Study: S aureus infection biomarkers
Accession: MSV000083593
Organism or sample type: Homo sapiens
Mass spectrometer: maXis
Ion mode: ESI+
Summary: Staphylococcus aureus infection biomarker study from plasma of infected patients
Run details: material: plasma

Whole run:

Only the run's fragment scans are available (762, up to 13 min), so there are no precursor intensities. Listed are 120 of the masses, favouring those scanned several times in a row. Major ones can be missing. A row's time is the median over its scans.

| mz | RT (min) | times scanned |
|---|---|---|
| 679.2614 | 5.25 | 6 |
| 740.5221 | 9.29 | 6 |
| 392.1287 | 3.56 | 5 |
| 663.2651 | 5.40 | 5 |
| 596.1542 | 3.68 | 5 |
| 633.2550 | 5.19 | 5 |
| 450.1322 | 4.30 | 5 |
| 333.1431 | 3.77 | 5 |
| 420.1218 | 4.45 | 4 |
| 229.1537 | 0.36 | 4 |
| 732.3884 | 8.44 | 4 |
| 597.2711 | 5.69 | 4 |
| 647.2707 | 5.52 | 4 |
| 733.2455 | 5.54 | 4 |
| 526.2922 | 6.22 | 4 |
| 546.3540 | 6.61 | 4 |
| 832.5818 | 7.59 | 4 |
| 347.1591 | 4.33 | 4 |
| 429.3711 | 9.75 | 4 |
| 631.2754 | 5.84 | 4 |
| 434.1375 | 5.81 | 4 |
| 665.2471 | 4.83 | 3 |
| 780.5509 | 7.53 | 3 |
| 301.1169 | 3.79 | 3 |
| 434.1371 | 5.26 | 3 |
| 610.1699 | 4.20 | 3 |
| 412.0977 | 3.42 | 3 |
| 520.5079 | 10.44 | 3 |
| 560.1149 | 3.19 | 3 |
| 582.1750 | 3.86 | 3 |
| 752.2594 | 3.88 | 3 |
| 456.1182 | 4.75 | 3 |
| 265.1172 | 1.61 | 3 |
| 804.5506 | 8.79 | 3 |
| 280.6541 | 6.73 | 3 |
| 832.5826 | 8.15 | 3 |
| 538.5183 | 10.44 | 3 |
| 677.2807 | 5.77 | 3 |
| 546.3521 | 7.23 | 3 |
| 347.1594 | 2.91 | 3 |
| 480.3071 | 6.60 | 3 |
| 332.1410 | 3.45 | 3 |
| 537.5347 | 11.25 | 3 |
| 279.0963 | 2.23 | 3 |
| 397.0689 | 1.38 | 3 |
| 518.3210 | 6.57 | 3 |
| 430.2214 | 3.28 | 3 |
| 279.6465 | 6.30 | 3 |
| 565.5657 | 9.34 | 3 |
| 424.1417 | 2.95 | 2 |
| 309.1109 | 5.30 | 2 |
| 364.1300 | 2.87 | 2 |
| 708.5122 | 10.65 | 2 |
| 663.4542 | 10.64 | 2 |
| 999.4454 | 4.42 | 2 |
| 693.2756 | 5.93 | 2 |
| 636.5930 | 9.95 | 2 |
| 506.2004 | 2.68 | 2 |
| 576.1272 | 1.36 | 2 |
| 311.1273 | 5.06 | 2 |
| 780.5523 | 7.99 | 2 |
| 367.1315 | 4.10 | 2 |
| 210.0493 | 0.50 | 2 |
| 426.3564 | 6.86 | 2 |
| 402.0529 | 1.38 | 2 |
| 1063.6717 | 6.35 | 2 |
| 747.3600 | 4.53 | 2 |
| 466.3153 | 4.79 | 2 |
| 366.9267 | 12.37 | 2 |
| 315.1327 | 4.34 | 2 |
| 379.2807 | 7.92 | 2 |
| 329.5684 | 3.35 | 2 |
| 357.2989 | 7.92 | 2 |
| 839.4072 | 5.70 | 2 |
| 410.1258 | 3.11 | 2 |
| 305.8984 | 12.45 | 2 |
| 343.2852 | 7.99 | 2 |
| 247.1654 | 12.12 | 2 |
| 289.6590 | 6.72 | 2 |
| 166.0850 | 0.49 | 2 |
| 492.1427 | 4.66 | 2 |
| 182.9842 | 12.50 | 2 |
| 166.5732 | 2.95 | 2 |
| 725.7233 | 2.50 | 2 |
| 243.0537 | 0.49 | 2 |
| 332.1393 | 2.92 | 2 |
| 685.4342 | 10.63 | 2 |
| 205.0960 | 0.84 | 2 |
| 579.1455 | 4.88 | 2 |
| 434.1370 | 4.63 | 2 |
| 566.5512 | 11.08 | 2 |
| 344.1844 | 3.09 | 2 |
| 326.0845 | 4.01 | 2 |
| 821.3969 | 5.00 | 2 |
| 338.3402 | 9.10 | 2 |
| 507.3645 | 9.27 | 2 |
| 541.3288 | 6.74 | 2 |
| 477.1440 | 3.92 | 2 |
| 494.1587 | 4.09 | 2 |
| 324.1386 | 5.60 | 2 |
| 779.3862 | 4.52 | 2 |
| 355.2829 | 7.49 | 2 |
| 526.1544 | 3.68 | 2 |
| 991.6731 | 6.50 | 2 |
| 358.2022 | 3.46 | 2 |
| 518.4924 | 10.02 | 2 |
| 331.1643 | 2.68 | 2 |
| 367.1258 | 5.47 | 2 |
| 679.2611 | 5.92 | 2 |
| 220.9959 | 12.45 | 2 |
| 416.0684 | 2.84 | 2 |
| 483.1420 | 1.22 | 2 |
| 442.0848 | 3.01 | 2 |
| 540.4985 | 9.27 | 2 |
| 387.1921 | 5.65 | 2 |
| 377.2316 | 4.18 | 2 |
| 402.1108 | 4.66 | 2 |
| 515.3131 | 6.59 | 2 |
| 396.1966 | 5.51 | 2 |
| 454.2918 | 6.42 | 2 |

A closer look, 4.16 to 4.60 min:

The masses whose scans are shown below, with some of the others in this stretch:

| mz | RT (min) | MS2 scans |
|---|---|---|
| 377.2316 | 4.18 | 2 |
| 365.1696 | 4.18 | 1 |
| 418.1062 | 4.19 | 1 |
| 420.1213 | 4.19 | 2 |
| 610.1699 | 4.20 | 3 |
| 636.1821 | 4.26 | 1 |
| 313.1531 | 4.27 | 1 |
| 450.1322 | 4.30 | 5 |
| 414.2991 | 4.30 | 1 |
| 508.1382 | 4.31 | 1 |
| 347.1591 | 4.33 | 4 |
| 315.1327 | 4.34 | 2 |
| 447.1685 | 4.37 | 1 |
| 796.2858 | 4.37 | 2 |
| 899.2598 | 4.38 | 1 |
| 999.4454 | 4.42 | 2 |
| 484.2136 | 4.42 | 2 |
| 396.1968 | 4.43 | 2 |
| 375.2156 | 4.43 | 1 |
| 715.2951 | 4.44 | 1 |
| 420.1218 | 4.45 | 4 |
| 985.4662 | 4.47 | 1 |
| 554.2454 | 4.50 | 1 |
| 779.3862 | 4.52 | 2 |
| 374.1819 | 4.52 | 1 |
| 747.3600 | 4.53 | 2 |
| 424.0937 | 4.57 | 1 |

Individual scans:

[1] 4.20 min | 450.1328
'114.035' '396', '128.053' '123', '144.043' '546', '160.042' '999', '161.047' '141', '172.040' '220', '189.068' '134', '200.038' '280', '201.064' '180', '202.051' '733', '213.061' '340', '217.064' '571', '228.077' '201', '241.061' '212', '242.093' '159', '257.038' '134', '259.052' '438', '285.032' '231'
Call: C20H24N3O7S+; most likely C20H23N3O7S as [M+H]+. No structure assigned. Confidence 0.94.
Annotated peaks:
  128.053 C6H10NS+
  144.043 C9H6NO+
  160.042 C6H10NO2S+
  200.038 C11H8N2S+•
  201.064 C11H9N2O2+
  202.051 C8H12NO3S+
  213.061 C9H11NO5+•
  217.064 C16H9O+
  228.077 C9H14N3O2S+
  241.061 C13H9N2O3+
  242.093 C10H16N3O2S+
  259.052 C13H11N2O2S+ (loss of C7H13NO5)
  285.032 C14H9N2O3S+ (loss of C6H15NO4)
Candidates for C20H23N3O7S [M+H]+, with the chance of each:
  COC(=O)C(NC(=O)c1c(-c2ccccc2)noc1CO)C1NC(C(=O)O)C(C)(C)S1 (in silico) 15%
  something else 85%

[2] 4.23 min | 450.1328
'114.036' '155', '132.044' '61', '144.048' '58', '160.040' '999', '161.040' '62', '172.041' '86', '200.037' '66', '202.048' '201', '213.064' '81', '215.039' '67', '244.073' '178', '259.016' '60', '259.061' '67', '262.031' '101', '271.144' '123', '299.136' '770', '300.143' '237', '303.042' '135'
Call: The ion is C20H24N3O7S+. A better scan would help confirm this.

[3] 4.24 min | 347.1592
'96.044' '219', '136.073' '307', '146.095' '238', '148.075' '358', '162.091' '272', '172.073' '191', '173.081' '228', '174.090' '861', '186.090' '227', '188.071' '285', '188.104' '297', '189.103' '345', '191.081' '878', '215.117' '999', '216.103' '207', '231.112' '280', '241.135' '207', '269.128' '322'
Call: The ion is C18H23N2O5+. Confidence 0.91.
Annotated peaks:
  96.044 C5H6NO+
  146.095 C10H12N+
  148.075 C9H10NO+ (loss of C9H13NO4)
  162.091 C10H12NO+ (loss of C8H11NO4)
  173.081 C8H13O4+ (loss of C10H10N2O)
  174.090 C11H12NO+ (loss of C7H11NO4)
  186.090 C12H12NO+ (loss of C6H11NO4)
  191.081 C10H11N2O2+ (loss of C8H12O3)
  215.117 C13H15N2O+ (loss of C5H8O4)
  231.112 C13H15N2O2+ (loss of C5H8O3)
  269.128 C16H17N2O2+ (loss of C2H6O3)

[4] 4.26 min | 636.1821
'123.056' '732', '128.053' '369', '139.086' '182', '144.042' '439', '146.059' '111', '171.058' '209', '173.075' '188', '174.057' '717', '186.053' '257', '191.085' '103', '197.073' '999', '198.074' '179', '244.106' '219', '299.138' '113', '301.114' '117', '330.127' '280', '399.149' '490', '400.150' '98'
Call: Small ions: 139.086 C7H11N2O+. No confident formula. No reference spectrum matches.

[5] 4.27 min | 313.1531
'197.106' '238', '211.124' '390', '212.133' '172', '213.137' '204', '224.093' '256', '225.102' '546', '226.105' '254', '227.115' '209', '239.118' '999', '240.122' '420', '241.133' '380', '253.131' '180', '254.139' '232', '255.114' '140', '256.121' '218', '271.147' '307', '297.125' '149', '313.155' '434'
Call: C18H21N2O3+; most likely C18H20N2O3 as [M+H]+. No structure assigned.

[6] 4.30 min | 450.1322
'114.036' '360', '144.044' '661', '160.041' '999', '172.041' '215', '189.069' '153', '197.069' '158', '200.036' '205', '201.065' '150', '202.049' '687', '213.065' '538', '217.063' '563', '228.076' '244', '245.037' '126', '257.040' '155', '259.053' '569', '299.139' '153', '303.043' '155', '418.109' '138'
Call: C20H24N3O7S+; most likely C20H23N3O7S as [M+H]+. No structure assigned. Confidence 0.95. Class: Carboxylic acids and derivatives.
Annotated peaks:
  114.036 C5H8NS+
  144.044 C9H6NO+
  160.041 C6H10NO2S+
  172.041 C7H10NO2S+
  197.069 C12H9N2O+
  200.036 C8H10NO3S+
  201.065 C11H9N2O2+
  213.065 C12H9N2O2+
  228.076 C12H10N3O2+
  303.043 C14H11N2O4S+ (loss of C6H13NO3)
Candidates for C20H23N3O7S [M+H]+, with the chance of each:
  COC(=O)C(NC(=O)c1c(-c2ccccc2)noc1CO)C1NC(C(=O)O)C(C)(C)S1 (in silico) 15%
  something else 85%

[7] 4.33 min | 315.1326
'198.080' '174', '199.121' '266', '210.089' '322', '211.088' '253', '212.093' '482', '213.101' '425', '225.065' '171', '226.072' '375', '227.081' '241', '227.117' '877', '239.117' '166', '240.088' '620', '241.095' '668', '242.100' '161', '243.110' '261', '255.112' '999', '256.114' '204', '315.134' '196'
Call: C17H19N2O4+; most likely C17H18N2O4 as [M+H]+. No structure assigned. Confidence 0.84.
Annotated peaks:
  199.121 C13H15N2+ (loss of C4H4O4)
  210.089 C14H12NO+ (loss of C3H7NO3)
  212.093 C13H12N2O+•
  213.101 C13H13N2O+ (loss of C4H6O3)
  225.065 C13H9N2O2+ (loss of C4H10O2)
  226.072 C13H10N2O2+•
  227.081 C13H11N2O2+ (loss of C4H8O2)
  227.117 C14H15N2O+ (loss of C3H4O3)
  239.117 C15H15N2O+ (loss of C2H4O3)
  240.088 C14H12N2O2+•
  241.095 C14H13N2O2+ (loss of C3H6O2)
  243.110 C14H15N2O2+ (loss of C3H4O2)
  255.112 C15H15N2O2+ (loss of C2H4O2)
  315.134 C17H19N2O4+ precursor
Candidates for C17H18N2O4 [M+H]+, with the chance of each:
  DMCM, CCc1c(C(=O)OC)ncc2[nH]c3cc(OC)c(OC)cc3c12 18%
  C=CC1=C(C)C(=Cc2[nH]c(C=O)c(CCC(=O)O)c2C)NC1=O 4%
  C=CC1=C(C)C(=O)NC1=Cc1[nH]c(C=O)c(CCC(=O)O)c1C 4%
  something else 74%

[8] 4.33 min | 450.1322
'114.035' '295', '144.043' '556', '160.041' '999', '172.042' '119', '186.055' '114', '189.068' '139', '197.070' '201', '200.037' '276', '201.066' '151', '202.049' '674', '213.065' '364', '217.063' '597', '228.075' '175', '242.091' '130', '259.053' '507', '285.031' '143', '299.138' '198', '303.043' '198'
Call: C20H24N3O7S+; most likely C20H23N3O7S as [M+H]+. No structure assigned. Confidence 0.95.
Annotated peaks:
  144.043 C9H6NO+
  160.041 C6H10NO2S+
  172.042 C7H10NO2S+
  186.055 C11H8NO2+
  197.070 C12H9N2O+
  200.037 C8H10NO3S+
  201.066 C11H9N2O2+
  213.065 C12H9N2O2+
  228.075 C12H10N3O2+
  242.091 C13H12N3O2+
  285.031 C14H9N2O3S+ (loss of C6H15NO4)
  299.138 C17H19N2O3+ (loss of C3H5NO4S)
  303.043 C14H11N2O4S+ (loss of C6H13NO3)
Candidates for C20H23N3O7S [M+H]+, with the chance of each:
  COC(=O)C(NC(=O)c1c(-c2ccccc2)noc1CO)C1NC(C(=O)O)C(C)(C)S1 (in silico) 15%
  something else 85%

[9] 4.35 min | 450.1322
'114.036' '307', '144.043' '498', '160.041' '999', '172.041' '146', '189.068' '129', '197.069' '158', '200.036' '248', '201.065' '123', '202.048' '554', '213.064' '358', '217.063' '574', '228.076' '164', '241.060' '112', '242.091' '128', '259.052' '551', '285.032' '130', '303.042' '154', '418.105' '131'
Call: C20H24N3O7S+; most likely C20H23N3O7S as [M+H]+. No structure assigned. Confidence 0.95. Class: Carboxylic acids and derivatives.
Annotated peaks:
  114.036 C5H8NS+
  144.043 C9H6NO+
  160.041 C6H10NO2S+
  172.041 C7H10NO2S+
  197.069 C12H9N2O+
  200.036 C8H10NO3S+
  201.065 C11H9N2O2+
  213.064 C12H9N2O2+
  228.076 C12H10N3O2+
  241.060 C13H9N2O3+
  242.091 C13H12N3O2+
  259.052 C13H11N2O2S+ (loss of C7H13NO5)
  285.032 C14H9N2O3S+ (loss of C6H15NO4)
  303.042 C14H11N2O4S+ (loss of C6H13NO3)
  418.105 C19H20N3O6S+ (loss of CH4O)
Candidates for C20H23N3O7S [M+H]+, with the chance of each:
  COC(=O)C(NC(=O)c1c(-c2ccccc2)noc1CO)C1NC(C(=O)O)C(C)(C)S1 (in silico) 15%
  something else 85%

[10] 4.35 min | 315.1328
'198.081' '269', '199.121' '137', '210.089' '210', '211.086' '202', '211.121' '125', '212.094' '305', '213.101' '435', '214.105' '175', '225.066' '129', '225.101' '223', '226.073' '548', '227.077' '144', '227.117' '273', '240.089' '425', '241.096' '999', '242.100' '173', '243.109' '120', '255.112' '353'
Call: C17H19N2O4+; most likely C17H18N2O4 as [M+H]+. No structure assigned. Confidence 0.90.
Annotated peaks:
  199.121 C13H15N2+ (loss of C4H4O4)
  210.089 C14H12NO+ (loss of C3H7NO3)
  211.086 C13H11N2O+ (loss of C4H8O3)
  211.121 C14H15N2+ (loss of C3H4O4)
  212.094 C13H12N2O+•
  213.101 C13H13N2O+ (loss of C4H6O3)
  225.066 C13H9N2O2+ (loss of C4H10O2)
  225.101 C14H13N2O+ (loss of C3H6O3)
  226.073 C13H10N2O2+•
  227.117 C14H15N2O+ (loss of C3H4O3)
  240.089 C14H12N2O2+•
  241.096 C14H13N2O2+ (loss of C3H6O2)
  255.112 C15H15N2O2+ (loss of C2H4O2)

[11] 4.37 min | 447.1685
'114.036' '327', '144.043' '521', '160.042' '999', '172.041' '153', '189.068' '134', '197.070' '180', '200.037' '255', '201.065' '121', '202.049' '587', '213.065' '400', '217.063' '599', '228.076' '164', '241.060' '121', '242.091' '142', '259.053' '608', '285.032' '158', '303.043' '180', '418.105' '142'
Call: Ranked ion formulas (unconfirmed): C21H27N4O5S+ 0.15. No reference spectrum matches.

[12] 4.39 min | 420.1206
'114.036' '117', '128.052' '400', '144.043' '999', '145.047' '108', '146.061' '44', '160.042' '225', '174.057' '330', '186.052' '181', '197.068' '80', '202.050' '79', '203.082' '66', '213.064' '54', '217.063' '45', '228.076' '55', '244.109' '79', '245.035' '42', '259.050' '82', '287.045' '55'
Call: [M+H]+ of C19H21N3O6S, probably Cc1onc(-c2ccccc2)c1C(=O)NC(C(=O)O)C1NC(C(=O)O)C(C)(C)S1. Confidence 0.83.
Annotated peaks:
  114.036 C5H8NS+
  128.052 C6H10NS+
  144.043 C9H6NO+
  160.042 C6H10NO2S+ (piece *C1NC(C(=O)O)C(C)(C)S1)
  174.057 C7H12NO2S+
  186.052 C8H10O5+•
  202.050 C11H8NO3+
  213.064 C12H9N2O2+
  228.076 C12H10N3O2+ (loss of C7H12O4S)
  245.035 C12H9N2O2S+ (loss of C7H13NO4)
Candidates for C19H21N3O6S [M+H]+, with the chance of each:
  Cc1onc(-c2ccccc2)c1C(=O)NC(C(=O)O)C1NC(C(=O)O)C(C)(C)S1 83%
  something else 17%

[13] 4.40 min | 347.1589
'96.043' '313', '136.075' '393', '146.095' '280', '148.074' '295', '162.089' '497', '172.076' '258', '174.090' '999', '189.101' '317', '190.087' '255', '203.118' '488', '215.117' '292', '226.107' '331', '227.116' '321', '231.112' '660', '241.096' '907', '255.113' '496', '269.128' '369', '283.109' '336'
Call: Tentative composition C18H23N2O5+. Confidence 0.75.
Annotated peaks:
  96.043 C5H6NO+
  136.075 C8H10NO+
  146.095 C10H12N+
  148.074 C9H10NO+ (loss of C9H13NO4)
  162.089 C10H12NO+ (loss of C8H11NO4)
  174.090 C11H12NO+ (loss of C7H11NO4)
  189.101 C11H13N2O+ (loss of C7H10O4)
  203.118 C12H15N2O+ (loss of C6H8O4)
  215.117 C13H15N2O+ (loss of C5H8O4)
  226.107 C11H16NO4+ (loss of C7H7NO)
  227.116 C14H15N2O+ (loss of C4H8O4)
  231.112 C13H15N2O2+ (loss of C5H8O3)
  241.096 C14H13N2O2+ (loss of C4H10O3)
  255.113 C15H15N2O2+ (loss of C3H8O3)
  269.128 C16H17N2O2+ (loss of C2H6O3)

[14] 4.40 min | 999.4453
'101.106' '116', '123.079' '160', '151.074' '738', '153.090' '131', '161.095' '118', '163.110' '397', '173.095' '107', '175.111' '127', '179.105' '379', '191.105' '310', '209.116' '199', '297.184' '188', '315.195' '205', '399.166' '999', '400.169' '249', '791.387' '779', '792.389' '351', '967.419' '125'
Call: C49H67N4O18+; most likely C49H66N4O18 as [M+H]+. No structure assigned. Confidence 0.93.
Annotated peaks:
  101.106 C5H13N2+
  123.079 C8H11O+
  151.074 C9H11O2+
  153.090 C9H13O2+
  161.095 C11H13O+
  163.110 C11H15O+
  173.095 C12H13O+
  175.111 C12H15O+
  179.105 C11H15O2+
  191.105 C12H15O2+
  209.116 C12H17O3+
  297.184 C20H25O2+
  315.195 C20H27O3+
Candidates for C49H66N4O18 [M+H]+, with the chance of each:
  COC1C=COC2(C)Oc3c(C)c(O)c4c(OC5OC(C(=O)O)C(O)C(O)C5O)c(c(C=NN5CCN(C)CC5)c(O)c4c3C2=O)NC(=O)C(C)=CC=CC(C)C(O)C(C)C(O)C(C)C(OC(C)=O)C1C 10%
  COC1C=COC2(C)Oc3c(C)c(OC4OC(C(=O)O)C(O)C(O)C4O)c4c(O)c(c(C=NN5CCN(C)CC5)c(O)c4c3C2=O)NC(=O)C(C)=CC=CC(C)C(O)C(C)C(O)C(C)C(OC(C)=O)C1C 4%
  COC1C=COC2(C)Oc3c(C)c(O)c4c(O)c(c(C=NN5CCN(C)CC5)c(OC5OC(C(=O)O)C(O)C(O)C5O)c4c3C2=O)NC(=O)C(C)=CC=CC(C)C(O)C(C)C(O)C(C)C(OC(C)=O)C1C 3%
  COC1C=COC2(C)Oc3c(C)c(O)c4c(O)c(c(C=NN5CCN(C)CC5)c(O)c4c3C2=O)NC(=O)C(C)=CC=CC(C)C(O)C(C)C(OC2OC(C(=O)O)C(O)C(O)C2O)C(C)C(OC(C)=O)C1C (in silico) 3%
  something else 80%

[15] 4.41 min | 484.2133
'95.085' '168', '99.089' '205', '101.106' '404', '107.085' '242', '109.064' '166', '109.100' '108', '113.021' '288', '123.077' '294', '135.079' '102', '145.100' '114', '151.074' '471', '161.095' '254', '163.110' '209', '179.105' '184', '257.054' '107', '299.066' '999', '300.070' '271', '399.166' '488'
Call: Small ions: 145.100 C11H13+, 109.100 C8H13+, 107.085 C8H11+, 101.106 C5H13N2+, 95.085 C7H11+. No confident formula. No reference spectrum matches.

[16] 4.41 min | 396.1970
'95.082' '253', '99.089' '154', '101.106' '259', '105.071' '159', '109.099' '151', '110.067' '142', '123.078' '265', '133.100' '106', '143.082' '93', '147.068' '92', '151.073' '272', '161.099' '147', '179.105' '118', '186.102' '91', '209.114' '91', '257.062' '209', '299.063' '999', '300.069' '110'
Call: Small ions: 133.100 C10H13+, 101.106 C5H13N2+. No confident formula. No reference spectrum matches.

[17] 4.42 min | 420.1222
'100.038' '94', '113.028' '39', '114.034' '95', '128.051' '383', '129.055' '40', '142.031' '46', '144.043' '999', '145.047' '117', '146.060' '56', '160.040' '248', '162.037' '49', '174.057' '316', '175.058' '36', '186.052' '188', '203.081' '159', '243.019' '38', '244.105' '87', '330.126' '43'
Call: [M+H]+ of C19H21N3O6S, probably Cc1onc(-c2ccccc2)c1C(=O)NC(C(=O)O)C1NC(C(=O)O)C(C)(C)S1. Confidence 0.85. Class: Carboxylic acids and derivatives.
Annotated peaks:
  100.038 C4H6NO2+
  142.031 C6H8NOS+
  144.043 C9H6NO+
  146.060 C9H8NO+
  174.057 C7H12NO2S+
  186.052 C3H12N3O4S+
  203.081 C11H11N2O2+ (piece *NC(=O)c1c(-c2ccccc2)noc1C)
  244.105 C13H14N3O2+ (loss of C6H8O4S)
  330.126 C17H20N3O2S+ (loss of C2H2O4)
Candidates for C19H21N3O6S [M+H]+, with the chance of each:
  Cc1onc(-c2ccccc2)c1C(=O)NC(C(=O)O)C1NC(C(=O)O)C(C)(C)S1 85%
  something else 15%

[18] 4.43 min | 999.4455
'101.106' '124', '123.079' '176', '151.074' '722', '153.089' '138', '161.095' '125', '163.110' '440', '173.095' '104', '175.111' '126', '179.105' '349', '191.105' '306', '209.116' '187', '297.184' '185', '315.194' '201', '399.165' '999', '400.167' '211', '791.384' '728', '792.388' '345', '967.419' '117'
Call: C49H67N4O18+; most likely C49H66N4O18 as [M+H]+. No structure assigned. Confidence 0.93.
Annotated peaks:
  101.106 C5H13N2+
  123.079 C8H11O+
  151.074 C9H11O2+
  153.089 C9H13O2+
  161.095 C11H13O+
  163.110 C11H15O+
  173.095 C12H13O+
  175.111 C12H15O+
  179.105 C11H15O2+
  191.105 C12H15O2+
  209.116 C12H17O3+
  297.184 C20H25O2+
  315.194 C20H27O3+
  967.419 C48H63N4O17+ (loss of CH4O)
Candidates for C49H66N4O18 [M+H]+, with the chance of each:
  COC1C=COC2(C)Oc3c(C)c(O)c4c(OC5OC(C(=O)O)C(O)C(O)C5O)c(c(C=NN5CCN(C)CC5)c(O)c4c3C2=O)NC(=O)C(C)=CC=CC(C)C(O)C(C)C(O)C(C)C(OC(C)=O)C1C 10%
  COC1C=COC2(C)Oc3c(C)c(OC4OC(C(=O)O)C(O)C(O)C4O)c4c(O)c(c(C=NN5CCN(C)CC5)c(O)c4c3C2=O)NC(=O)C(C)=CC=CC(C)C(O)C(C)C(O)C(C)C(OC(C)=O)C1C 4%
  COC1C=COC2(C)Oc3c(C)c(O)c4c(O)c(c(C=NN5CCN(C)CC5)c(OC5OC(C(=O)O)C(O)C(O)C5O)c4c3C2=O)NC(=O)C(C)=CC=CC(C)C(O)C(C)C(O)C(C)C(OC(C)=O)C1C 3%
  COC1C=COC2(C)Oc3c(C)c(O)c4c(O)c(c(C=NN5CCN(C)CC5)c(O)c4c3C2=O)NC(=O)C(C)=CC=CC(C)C(O)C(C)C(OC2OC(C(=O)O)C(O)C(O)C2O)C(C)C(OC(C)=O)C1C (in silico) 3%
  something else 80%

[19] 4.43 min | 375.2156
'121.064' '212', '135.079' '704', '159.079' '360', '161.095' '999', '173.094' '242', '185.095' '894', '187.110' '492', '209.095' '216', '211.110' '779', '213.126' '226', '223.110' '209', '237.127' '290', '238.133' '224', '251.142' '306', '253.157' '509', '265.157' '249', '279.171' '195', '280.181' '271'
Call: C22H31O5+; most likely C22H30O5 as [M+H]+. No structure assigned. Confidence 0.98. Class: Steroids and steroid derivatives.
Annotated peaks:
  121.064 C8H9O+
  135.079 C9H11O+
  159.079 C11H11O+
  161.095 C11H13O+
  173.094 C12H13O+
  185.095 C13H13O+ (loss of C9H18O4)
  187.110 C13H15O+ (loss of C9H16O4)
  211.110 C15H15O+ (loss of C7H16O4)
  213.126 C15H17O+ (loss of C7H14O4)
  238.133 C17H18O+•
  253.157 C18H21O+ (loss of C4H10O4)
  265.157 C19H21O+
  279.171 C20H23O+
  280.181 C20H24O+•
Candidates for C22H30O5 [M+H]+, with the chance of each:
  methylprednisolone, CC1CC2C(C(O)CC3(C)C2CCC3(O)C(=O)CO)C2(C)C=CC(=O)C=C12 45%
  C=C1CC2(C)C(=CC1=O)CCC1C2C(O)CC2(C)C1CCC2(O)C(=O)CO 10%
  CC1=CC(=O)C=C2CCC3C(C(O)CC4(C)C3CCC4(O)C(=O)CO)C12C 7%
  CC1CC2=CC(=O)C=CC2(C)C2C(O)CC3(C)C(CCC3(O)C(=O)CO)C12 4%
  CC1=C2CCC3C(C(O)CC4(C)C3CCC4(O)C(=O)CO)C2(C)C=CC1=O 3%
  something else 31%

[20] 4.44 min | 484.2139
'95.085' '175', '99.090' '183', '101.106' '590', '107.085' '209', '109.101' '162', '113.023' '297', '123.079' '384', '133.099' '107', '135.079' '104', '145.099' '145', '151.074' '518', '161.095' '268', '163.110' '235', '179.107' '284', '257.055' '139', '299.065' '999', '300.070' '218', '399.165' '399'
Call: Small ions: 113.023 C5H5O3+, 109.101 C8H13+, 107.085 C8H11+, 101.106 C5H13N2+, 99.090 C5H11N2+, 95.085 C7H11+. No confident formula. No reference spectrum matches.

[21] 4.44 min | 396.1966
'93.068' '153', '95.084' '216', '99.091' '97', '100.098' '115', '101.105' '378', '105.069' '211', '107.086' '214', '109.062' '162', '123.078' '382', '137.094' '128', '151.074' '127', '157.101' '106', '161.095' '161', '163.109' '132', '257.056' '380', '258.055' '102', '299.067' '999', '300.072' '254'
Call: Small ions: 157.101 C12H13+, 107.086 C8H11+, 105.069 C8H9+, 99.091 C5H11N2+. No confident formula. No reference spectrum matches.

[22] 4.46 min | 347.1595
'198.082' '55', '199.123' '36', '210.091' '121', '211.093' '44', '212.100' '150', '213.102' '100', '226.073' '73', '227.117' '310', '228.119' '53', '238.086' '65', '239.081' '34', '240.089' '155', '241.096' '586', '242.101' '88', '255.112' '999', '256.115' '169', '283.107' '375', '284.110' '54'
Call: C18H23N2O5+; most likely C18H22N2O5 as [M+H]+. No structure assigned. Confidence 0.92.
Annotated peaks:
  210.091 C14H12NO+ (loss of C4H11NO4)
  213.102 C13H13N2O+ (loss of C5H10O4)
  227.117 C14H15N2O+ (loss of C4H8O4)
  238.086 C15H12NO2+
  240.089 C14H12N2O2+•
  241.096 C14H13N2O2+ (loss of C4H10O3)
  255.112 C15H15N2O2+ (loss of C3H8O3)
  283.107 C16H15N2O3+

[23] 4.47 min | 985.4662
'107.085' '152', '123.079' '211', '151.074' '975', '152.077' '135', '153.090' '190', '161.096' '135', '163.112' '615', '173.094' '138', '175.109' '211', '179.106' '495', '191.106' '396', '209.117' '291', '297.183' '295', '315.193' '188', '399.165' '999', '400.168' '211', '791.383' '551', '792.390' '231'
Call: Small ions: 163.112 C11H15O+, 107.085 C8H11+. No confident formula. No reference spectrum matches.

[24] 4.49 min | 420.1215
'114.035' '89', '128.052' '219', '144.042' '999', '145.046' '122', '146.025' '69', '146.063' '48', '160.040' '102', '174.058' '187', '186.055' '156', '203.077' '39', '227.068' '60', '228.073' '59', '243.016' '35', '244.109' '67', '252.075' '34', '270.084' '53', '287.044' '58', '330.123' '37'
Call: [M+H]+ of C19H21N3O6S, probably Cc1onc(-c2ccccc2)c1C(=O)NC(C(=O)O)C1NC(C(=O)O)C(C)(C)S1. Confidence 0.84.
Annotated peaks:
  128.052 C6H10NS+
  144.042 C9H6NO+
  146.063 C6H12NOS+
  174.058 C7H12NO2S+
Candidates for C19H21N3O6S [M+H]+, with the chance of each:
  Cc1onc(-c2ccccc2)c1C(=O)NC(C(=O)O)C1NC(C(=O)O)C(C)(C)S1 84%
  something else 16%

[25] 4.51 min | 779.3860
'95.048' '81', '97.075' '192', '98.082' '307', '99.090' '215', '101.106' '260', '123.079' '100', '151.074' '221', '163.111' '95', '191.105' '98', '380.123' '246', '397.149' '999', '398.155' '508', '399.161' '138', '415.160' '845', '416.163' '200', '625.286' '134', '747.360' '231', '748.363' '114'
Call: [M+H]+ of C41H54N4O11, probably COC1C=COC2(C)Oc3c(C)c(O)c4c(c3C2=O)C(=O)C(C=NN2CCN(C)CC2)=C(NC(=O)C(C)=CC=CC(C)C(O)C(C)C(O)C(C)C(O)C1C)C4=O. Confidence 0.72.
Annotated peaks:
  95.048 C6H7O+
  97.075 C5H9N2+
  101.106 C5H13N2+ (piece *N1CCN(C)CC1)
  123.079 C8H11O+
  151.074 C9H11O2+
  163.111 C11H15O+
  191.105 C12H15O2+
  625.286 C32H41N4O9+ (loss of C9H14O2)
  747.360 C40H51N4O10+ (loss of CH4O)
Candidates for C41H54N4O11 [M+H]+, with the chance of each:
  COC1C=COC2(C)Oc3c(C)c(O)c4c(c3C2=O)C(=O)C(C=NN2CCN(C)CC2)=C(NC(=O)C(C)=CC=CC(C)C(O)C(C)C(O)C(C)C(O)C1C)C4=O 72%
  something else 28%

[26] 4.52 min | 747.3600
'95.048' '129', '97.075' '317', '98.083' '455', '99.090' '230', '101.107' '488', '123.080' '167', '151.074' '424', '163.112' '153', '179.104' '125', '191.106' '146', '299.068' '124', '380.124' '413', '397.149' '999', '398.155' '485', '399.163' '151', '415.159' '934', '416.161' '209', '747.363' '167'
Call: Small ions: 163.112 C11H15O+, 123.080 C8H11O+, 101.107 C5H13N2+, 99.090 C5H11N2+. No confident formula. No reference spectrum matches.

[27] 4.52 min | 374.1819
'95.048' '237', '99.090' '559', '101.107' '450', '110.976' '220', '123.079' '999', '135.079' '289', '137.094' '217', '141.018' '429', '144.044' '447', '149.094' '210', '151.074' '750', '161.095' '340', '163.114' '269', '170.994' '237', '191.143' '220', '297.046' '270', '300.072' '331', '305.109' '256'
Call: Small ions: 141.018 C6H5O4+, 101.107 C5H13N2+. No confident formula. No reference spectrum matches.

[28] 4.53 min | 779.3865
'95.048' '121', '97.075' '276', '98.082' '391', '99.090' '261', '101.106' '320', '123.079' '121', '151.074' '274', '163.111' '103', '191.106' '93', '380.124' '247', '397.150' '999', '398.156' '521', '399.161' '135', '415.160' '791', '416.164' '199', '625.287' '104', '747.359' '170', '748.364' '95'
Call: [M+H]+ of C41H54N4O11, probably COC1C=COC2(C)Oc3c(C)c(O)c4c(c3C2=O)C(=O)C(C=NN2CCN(C)CC2)=C(NC(=O)C(C)=CC=CC(C)C(O)C(C)C(O)C(C)C(O)C1C)C4=O. Confidence 0.72.
Annotated peaks:
  97.075 C5H9N2+
  101.106 C5H13N2+ (piece *N1CCN(C)CC1)
  123.079 C8H11O+
  151.074 C9H11O2+
  163.111 C11H15O+
  191.106 C12H15O2+
  398.156 C22H24NO6+
  625.287 C34H43NO10+•
  747.359 C40H51N4O10+ (loss of CH4O)
Candidates for C41H54N4O11 [M+H]+, with the chance of each:
  COC1C=COC2(C)Oc3c(C)c(O)c4c(c3C2=O)C(=O)C(C=NN2CCN(C)CC2)=C(NC(=O)C(C)=CC=CC(C)C(O)C(C)C(O)C(C)C(O)C1C)C4=O 72%
  something else 28%

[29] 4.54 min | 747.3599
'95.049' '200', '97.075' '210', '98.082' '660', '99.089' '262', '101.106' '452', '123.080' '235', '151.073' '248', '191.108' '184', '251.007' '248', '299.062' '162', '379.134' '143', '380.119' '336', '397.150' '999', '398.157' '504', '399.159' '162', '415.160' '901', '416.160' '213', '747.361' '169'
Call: Small ions: 101.106 C5H13N2+, 97.075 C5H9N2+, 95.049 C6H7O+. No confident formula. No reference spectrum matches.

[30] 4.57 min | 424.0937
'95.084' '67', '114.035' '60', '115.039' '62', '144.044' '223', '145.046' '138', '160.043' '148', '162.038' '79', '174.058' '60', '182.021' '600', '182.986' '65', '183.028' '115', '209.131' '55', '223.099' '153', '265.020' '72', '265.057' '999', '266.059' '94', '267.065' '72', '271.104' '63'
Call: Tentatively oxacillin, Cc1onc(-c2ccccc2)c1C(=O)NC1C(=O)N2C1SC(C)(C)C2C(=O)O or a related isomer (C19H19N3O5S, [M+Na]+). Confidence 0.58.
Annotated peaks:
  95.084 C7H11+
  114.035 C3H9NNaS+
  115.039 C5H7O3+
  145.046 C4H10NaO4+
  162.038 C5H8NO5+
  174.058 C7H12NO2S+
  183.028 C8H7O5+
  209.131 C16H17+
  265.057 C13H10N2NaO3+ (loss of C6H9NO2S)
  271.104 C13H16N2NaO3+ (loss of C6H3NO2S)

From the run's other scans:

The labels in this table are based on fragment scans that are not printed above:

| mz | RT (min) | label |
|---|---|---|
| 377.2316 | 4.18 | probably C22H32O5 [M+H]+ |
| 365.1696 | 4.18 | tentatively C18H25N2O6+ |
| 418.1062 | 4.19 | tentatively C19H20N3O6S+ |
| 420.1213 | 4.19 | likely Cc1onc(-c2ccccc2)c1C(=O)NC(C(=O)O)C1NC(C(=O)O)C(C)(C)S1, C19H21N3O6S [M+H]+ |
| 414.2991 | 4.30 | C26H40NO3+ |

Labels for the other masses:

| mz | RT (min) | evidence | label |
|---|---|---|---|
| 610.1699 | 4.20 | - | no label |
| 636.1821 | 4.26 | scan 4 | no label |
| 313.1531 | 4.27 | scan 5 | probably C18H20N2O3 [M+H]+ |
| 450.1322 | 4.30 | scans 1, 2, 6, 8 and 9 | probably C20H23N3O7S [M+H]+ |
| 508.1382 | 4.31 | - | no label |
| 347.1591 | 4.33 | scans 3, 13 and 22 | probably C18H22N2O5 [M+H]+ |
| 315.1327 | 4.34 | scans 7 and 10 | probably C17H18N2O4 [M+H]+ |
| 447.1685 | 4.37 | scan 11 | no label |
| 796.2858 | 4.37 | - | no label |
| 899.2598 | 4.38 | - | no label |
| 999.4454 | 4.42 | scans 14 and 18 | probably C49H66N4O18 [M+H]+ |
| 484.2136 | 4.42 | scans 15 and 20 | no label |
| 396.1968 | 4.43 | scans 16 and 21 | no label |
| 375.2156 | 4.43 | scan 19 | probably C22H30O5 [M+H]+ |
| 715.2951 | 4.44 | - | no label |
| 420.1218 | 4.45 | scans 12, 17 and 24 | likely Cc1onc(-c2ccccc2)c1C(=O)NC(C(=O)O)C1NC(C(=O)O)C(C)(C)S1, C19H21N3O6S [M+H]+ |
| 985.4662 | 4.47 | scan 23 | no label |
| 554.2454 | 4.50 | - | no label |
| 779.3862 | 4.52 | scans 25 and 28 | likely COC1C=COC2(C)Oc3c(C)c(O)c4c(c3C2=O)C(=O)C(C=NN2CCN(C)CC2)=C(NC(=O)C(C)=CC=CC(C)C(O)C(C)C(O)C(C)C(O)C1C)C4=O, C41H54N4O11 [M+H]+ |
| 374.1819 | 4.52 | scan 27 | no label |
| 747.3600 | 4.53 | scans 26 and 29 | no label |
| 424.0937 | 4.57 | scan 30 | tentatively oxacillin or an isomer, C19H19N3O5S [M+Na]+ |